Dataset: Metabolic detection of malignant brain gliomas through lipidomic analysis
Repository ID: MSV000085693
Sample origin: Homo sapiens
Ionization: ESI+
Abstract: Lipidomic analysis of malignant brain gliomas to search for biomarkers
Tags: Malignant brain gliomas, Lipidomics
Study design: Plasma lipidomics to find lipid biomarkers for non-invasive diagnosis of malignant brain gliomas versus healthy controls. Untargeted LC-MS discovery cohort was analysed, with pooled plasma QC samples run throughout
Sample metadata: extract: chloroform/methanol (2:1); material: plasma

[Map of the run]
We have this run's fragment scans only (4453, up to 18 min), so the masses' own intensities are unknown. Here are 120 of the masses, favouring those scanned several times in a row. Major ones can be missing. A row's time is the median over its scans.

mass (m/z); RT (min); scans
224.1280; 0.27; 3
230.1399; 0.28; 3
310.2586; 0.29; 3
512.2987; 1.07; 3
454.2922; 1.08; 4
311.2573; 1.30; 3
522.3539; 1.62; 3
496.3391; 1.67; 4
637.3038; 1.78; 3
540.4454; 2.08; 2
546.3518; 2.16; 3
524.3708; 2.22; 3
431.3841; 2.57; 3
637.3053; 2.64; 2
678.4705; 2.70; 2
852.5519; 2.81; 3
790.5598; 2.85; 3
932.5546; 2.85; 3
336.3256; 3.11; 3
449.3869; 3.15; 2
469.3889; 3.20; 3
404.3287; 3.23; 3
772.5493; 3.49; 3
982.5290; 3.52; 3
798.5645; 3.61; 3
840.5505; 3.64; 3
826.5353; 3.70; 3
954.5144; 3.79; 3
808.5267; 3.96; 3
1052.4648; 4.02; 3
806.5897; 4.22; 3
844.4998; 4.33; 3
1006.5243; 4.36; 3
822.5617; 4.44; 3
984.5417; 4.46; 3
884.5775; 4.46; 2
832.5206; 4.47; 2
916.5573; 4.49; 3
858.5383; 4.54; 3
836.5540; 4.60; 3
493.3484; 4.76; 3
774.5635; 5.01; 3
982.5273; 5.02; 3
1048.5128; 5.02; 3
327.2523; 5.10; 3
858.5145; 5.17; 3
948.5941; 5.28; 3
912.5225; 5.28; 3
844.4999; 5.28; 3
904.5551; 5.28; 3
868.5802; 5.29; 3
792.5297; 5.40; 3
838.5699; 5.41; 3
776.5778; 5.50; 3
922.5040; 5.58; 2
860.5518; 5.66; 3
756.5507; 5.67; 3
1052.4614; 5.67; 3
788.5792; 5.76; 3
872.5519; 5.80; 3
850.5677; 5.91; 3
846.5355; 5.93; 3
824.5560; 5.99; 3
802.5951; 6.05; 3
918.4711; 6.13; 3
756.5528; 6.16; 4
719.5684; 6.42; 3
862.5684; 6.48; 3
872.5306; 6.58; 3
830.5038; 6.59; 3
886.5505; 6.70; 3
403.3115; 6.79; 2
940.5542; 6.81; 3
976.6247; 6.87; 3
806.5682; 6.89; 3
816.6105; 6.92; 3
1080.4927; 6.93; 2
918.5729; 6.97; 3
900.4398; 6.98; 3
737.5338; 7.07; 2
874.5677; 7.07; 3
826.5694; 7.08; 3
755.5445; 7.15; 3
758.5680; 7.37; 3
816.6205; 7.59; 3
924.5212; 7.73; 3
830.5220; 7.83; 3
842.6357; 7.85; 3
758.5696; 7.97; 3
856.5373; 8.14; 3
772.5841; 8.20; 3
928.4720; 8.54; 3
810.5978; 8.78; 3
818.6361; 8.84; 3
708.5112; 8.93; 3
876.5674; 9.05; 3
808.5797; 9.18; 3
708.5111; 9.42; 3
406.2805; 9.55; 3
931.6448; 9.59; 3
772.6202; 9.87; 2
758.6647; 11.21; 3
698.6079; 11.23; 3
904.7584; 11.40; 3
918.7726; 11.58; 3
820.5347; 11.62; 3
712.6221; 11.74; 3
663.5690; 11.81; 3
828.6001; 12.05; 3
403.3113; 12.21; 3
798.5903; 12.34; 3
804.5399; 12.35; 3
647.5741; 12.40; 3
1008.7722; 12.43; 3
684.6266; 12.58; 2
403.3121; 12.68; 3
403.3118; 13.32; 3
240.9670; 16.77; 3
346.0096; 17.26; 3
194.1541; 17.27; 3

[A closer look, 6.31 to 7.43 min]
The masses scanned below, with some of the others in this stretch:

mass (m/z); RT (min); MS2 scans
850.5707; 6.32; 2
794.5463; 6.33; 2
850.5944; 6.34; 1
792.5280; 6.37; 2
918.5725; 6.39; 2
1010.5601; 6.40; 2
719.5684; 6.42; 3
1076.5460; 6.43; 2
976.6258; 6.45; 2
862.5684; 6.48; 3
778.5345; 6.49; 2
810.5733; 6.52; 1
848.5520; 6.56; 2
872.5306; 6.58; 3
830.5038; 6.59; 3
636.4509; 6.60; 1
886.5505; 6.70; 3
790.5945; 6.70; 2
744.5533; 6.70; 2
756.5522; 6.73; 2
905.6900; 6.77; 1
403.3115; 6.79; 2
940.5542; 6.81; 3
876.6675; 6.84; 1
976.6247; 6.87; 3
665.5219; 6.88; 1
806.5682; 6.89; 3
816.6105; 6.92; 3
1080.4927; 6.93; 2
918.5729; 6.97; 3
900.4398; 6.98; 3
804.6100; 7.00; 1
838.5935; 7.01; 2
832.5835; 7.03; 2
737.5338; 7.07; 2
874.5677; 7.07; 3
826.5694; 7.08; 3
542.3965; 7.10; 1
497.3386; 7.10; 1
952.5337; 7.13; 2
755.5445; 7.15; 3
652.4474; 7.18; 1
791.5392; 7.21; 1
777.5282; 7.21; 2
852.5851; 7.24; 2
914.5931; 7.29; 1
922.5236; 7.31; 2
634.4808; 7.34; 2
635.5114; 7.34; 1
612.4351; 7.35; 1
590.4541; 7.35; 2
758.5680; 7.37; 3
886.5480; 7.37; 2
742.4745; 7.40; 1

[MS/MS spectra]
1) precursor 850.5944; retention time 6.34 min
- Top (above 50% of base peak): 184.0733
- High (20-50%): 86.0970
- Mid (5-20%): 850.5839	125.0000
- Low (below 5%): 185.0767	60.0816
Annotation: Ion C48H85NO9P+, likely [M+H]+ of C48H84NO9P; structure open. Estimated probability 0.89.
Peaks:
86.0970: C5H12N+
125.0000: C2H6O4P+

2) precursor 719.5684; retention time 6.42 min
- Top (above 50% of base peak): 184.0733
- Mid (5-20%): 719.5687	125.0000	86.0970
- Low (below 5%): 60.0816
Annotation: Ion C39H80N2O7P+, likely [M+H]+ of C39H79N2O7P; structure open. Estimated probability 0.87.
Peaks:
86.0970: C5H12N+
125.0000: C2H6O4P+
719.5687: precursor

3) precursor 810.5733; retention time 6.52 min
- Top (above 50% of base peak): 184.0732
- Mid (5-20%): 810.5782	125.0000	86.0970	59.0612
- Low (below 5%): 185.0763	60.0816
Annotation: Small ions: 86.0970 C5H12N+, 59.0612 C2H7N2+. No confident formula. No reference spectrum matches.

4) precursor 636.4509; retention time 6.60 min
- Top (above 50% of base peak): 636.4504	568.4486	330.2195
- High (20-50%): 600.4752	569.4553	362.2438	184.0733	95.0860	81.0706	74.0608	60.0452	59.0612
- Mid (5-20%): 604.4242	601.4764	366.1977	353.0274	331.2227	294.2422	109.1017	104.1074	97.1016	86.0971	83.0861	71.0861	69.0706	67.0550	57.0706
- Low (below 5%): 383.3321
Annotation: Precursor loses HCl to 600.4752. Small ions: 109.1017 C8H13+, 104.1074 C5H14NO+, 97.1016 C7H13+, 95.0860 C7H11+, 86.0971 C5H12N+, 83.0861 C6H11+, 81.0706 C6H9+, 74.0608 C3H8NO+, 71.0861 C5H11+, 69.0706 C5H9+, 67.0550 C5H7+, 60.0452 C2H6NO+, 59.0612 C2H7N2+, 57.0706 C4H9+. Commonly read as 104.1074 (choline), though other structures fit. No confident formula. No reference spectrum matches.

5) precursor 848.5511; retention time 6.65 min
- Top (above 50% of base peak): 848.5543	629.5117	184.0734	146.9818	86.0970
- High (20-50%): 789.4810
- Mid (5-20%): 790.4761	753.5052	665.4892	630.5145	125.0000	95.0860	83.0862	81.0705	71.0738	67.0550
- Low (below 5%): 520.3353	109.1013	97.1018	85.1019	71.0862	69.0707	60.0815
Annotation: Precursor loses C3H9N to 789.4810. Small ions: 95.0860 C7H11+, 86.0970 C5H12N+, 83.0862 C6H11+, 81.0705 C6H9+, 67.0550 C5H7+. No confident formula. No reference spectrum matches.

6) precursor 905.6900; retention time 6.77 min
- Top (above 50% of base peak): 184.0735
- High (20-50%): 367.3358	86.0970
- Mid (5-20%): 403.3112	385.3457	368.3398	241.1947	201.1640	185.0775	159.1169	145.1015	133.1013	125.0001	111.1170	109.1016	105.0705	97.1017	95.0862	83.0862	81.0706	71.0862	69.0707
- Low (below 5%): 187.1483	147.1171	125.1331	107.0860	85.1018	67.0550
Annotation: Small ions: 159.1169 C12H15+, 145.1015 C11H13+, 133.1013 C10H13+, 111.1170 C8H15+, 109.1016 C8H13+, 105.0705 C8H9+, 97.1017 C7H13+, 95.0862 C7H11+, 86.0970 C5H12N+, 83.0862 C6H11+, 81.0706 C6H9+, 71.0862 C5H11+, 69.0707 C5H9+. No confident formula. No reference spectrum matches.

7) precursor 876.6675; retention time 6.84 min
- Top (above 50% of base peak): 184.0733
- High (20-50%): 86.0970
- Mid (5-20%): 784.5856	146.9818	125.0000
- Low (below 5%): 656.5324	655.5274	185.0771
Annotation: Probably PC 40:1;O2, C48H94NO10P, as [M+H]+. Estimated probability 0.72.
Peaks:
86.0970: C5H12N+
125.0000: C2H6O4P+

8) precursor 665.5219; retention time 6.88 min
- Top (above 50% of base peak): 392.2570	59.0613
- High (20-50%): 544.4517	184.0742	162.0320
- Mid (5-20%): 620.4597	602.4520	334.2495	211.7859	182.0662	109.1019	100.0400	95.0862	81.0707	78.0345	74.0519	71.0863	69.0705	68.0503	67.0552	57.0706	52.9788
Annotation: Small ions: 109.1019 C8H13+, 100.0400 C4H6NO2+, 95.0862 C7H11+, 81.0707 C6H9+, 78.0345 C5H4N+, 71.0863 C5H11+, 69.0705 C5H9+, 68.0503 C4H6N+, 67.0552 C5H7+, 59.0613 C2H7N2+, 57.0706 C4H9+. Tentative formulas, best first: C35H74N2O7P+, score 0.18. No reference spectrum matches.

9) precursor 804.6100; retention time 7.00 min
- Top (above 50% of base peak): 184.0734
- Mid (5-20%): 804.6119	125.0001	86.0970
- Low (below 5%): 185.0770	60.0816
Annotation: Ion C44H87NO9P+, likely [M+H]+ of C44H86NO9P; structure open. Estimated probability 0.74. Class: Glycerophospholipids.
Peaks:
86.0970: C5H12N+
125.0001: C2H6O4P+
804.6119: precursor

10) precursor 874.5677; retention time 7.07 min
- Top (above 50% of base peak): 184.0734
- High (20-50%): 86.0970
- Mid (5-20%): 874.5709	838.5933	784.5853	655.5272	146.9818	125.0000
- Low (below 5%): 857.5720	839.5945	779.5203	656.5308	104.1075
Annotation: Precursor loses HCl to 838.5933. Small ions: 86.0970 C5H12N+. No confident formula. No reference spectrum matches.

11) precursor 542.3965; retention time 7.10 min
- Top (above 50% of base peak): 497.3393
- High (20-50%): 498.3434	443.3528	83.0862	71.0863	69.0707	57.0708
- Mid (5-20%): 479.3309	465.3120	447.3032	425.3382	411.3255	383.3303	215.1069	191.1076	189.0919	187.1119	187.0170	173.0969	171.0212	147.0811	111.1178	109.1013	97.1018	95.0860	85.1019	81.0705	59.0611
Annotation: Precursor loses C2H7N to 497.3393. Small ions: 111.1178 C8H15+, 109.1013 C8H13+, 97.1018 C7H13+, 95.0860 C7H11+, 85.1019 C6H13+, 83.0862 C6H11+, 81.0705 C6H9+, 71.0863 C5H11+, 69.0707 C5H9+, 59.0611 C2H7N2+, 57.0708 C4H9+. No confident formula. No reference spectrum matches.

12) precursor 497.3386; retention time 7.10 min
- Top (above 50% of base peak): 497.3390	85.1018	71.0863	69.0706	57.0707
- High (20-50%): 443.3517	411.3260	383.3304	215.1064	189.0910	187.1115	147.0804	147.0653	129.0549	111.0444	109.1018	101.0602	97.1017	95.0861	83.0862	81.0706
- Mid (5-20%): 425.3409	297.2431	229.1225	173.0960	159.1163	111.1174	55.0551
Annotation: Tentative formulas, best first: C28H50O5P+, score 0.53; C30H45N2O4+, score 0.23. If right, neutral C28H49O5P, [M+H]+. Assuming C28H50O5P+: fragment formulas: 383.3304 C27H43O+, 229.1225 C15H17O2+, 189.0910 C12H13O2+, 187.1115 C13H15O+, 173.0960 C12H13O+, 159.1163 C12H15+, 147.0804 C10H11O+, 111.1174 C8H15+, 111.0444 C6H7O2+, 109.1018 C8H13+, 101.0602 C5H9O2+, 97.1017 C7H13+, 95.0861 C7H11+, 85.1018 C6H13+, 83.0862 C6H11+, 81.0706 C6H9+, 71.0863 C5H11+, 69.0706 C5H9+, 57.0707 C4H9+, 55.0551 C4H7+. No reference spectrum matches.

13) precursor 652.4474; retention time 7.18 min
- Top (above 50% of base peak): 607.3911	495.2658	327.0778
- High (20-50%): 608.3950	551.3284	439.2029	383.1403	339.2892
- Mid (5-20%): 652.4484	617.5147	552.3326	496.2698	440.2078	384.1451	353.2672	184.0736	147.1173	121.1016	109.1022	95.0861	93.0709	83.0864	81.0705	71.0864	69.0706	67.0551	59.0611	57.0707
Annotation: Precursor loses C2H7N to 607.3911. Small ions: 147.1173 C11H15+, 121.1016 C9H13+, 109.1022 C8H13+, 95.0861 C7H11+, 93.0709 C7H9+, 83.0864 C6H11+, 81.0705 C6H9+, 71.0864 C5H11+, 69.0706 C5H9+, 67.0551 C5H7+, 59.0611 C2H7N2+, 57.0707 C4H9+. No confident formula. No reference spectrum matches.

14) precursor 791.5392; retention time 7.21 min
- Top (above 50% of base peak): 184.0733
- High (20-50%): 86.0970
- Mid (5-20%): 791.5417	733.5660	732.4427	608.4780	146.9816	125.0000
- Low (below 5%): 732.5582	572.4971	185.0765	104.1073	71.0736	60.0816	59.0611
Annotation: Tentatively the lipid PE 40:7 (C45H76NO8P, [M+H]+). The selected precursor is its M+1 isotope peak. Estimated probability 0.70.

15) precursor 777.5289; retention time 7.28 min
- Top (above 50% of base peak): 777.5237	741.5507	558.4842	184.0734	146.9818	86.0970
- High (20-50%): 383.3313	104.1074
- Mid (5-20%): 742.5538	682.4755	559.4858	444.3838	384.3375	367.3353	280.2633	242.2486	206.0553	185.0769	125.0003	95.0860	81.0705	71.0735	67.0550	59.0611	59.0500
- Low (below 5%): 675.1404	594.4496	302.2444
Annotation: Small ions: 104.1074 C5H14NO+, 95.0860 C7H11+, 86.0970 C5H12N+, 81.0705 C6H9+, 67.0550 C5H7+, 59.0611 C2H7N2+, 59.0500 C3H7O+. Commonly read as 104.1074 (choline), though other structures fit. No confident formula. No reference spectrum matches.

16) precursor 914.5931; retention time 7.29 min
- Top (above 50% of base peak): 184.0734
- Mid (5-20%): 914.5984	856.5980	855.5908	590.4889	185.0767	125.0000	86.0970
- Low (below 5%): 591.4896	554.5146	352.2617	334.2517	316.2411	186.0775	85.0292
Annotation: Precursor loses C12H20O10 to 590.4889. Small ions: 86.0970 C5H12N+. No confident formula. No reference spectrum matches.

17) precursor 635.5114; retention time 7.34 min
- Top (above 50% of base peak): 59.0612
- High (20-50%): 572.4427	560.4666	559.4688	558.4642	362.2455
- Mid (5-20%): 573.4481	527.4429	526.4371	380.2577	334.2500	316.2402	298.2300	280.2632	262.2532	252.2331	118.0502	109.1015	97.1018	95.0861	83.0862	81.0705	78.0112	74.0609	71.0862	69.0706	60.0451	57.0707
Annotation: Small ions: 118.0502 C4H8NO3+, 109.1015 C8H13+, 97.1018 C7H13+, 95.0861 C7H11+, 83.0862 C6H11+, 81.0705 C6H9+, 74.0609 C3H8NO+, 71.0862 C5H11+, 69.0706 C5H9+, 60.0451 C2H6NO+, 59.0612 C2H7N2+, 57.0707 C4H9+. Tentative formulas, best first: C34H72N2O6P+, score 0.08. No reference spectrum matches.

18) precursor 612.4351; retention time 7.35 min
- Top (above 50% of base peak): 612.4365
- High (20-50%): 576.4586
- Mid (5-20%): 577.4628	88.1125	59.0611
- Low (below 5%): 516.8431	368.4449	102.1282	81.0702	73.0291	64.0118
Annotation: Precursor loses HCl to 576.4586. Small ions: 102.1282 C6H16N+, 88.1125 C5H14N+, 81.0702 C6H9+, 73.0291 C3H5O2+, 59.0611 C2H7N2+. No confident formula. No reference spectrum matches.

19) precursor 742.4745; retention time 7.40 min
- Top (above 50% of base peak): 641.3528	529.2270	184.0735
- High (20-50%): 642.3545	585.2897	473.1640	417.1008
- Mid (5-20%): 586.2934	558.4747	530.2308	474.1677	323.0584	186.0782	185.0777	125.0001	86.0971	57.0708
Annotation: Small ions: 86.0971 C5H12N+, 57.0708 C4H9+. No confident formula. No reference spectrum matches.

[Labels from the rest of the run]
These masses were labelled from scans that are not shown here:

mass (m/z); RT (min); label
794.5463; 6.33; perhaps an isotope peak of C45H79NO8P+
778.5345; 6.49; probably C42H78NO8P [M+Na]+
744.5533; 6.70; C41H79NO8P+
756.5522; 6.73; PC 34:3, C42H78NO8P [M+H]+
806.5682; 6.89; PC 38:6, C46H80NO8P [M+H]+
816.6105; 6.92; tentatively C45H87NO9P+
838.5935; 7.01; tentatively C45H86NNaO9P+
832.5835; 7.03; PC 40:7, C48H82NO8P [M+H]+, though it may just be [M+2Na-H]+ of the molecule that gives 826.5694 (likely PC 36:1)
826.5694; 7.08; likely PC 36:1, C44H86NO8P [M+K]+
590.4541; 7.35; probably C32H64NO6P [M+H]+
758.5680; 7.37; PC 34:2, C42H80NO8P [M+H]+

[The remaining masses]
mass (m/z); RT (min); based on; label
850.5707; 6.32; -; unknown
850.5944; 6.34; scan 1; probably C48H84NO9P [M+H]+
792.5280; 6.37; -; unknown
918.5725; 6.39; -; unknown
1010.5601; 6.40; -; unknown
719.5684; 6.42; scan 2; probably C39H79N2O7P [M+H]+
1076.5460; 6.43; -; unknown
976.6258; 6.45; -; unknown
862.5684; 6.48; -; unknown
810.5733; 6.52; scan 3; unknown
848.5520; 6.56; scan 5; unknown
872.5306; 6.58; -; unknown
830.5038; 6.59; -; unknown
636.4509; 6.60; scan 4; unknown
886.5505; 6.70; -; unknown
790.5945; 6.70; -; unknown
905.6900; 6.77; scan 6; unknown
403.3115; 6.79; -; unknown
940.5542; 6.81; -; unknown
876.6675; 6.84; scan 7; likely PC 40:1;O2, C48H94NO10P [M+H]+
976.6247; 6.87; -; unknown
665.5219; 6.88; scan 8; unknown
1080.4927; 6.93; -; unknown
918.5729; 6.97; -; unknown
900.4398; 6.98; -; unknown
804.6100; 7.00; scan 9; probably C44H86NO9P [M+H]+
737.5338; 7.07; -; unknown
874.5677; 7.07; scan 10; unknown
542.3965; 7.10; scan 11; unknown
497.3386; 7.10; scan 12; unknown
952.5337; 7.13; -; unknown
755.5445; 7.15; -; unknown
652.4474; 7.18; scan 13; unknown
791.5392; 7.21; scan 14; perhaps an isotope peak of C45H77NO8P+
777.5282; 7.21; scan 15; unknown
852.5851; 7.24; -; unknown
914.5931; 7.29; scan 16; unknown
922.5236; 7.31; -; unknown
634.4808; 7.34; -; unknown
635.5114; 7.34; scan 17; unknown
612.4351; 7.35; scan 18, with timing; probably [M+Na]+ of the molecule that gives 590.4541 (C32H64NO6P)
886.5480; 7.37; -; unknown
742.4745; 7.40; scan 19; unknown

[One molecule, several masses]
- At 7.35 min, 2 masses probably come from one molecule, C32H64NO6P: 590.4541 [M+H]+ and 612.4351 [M+Na]+.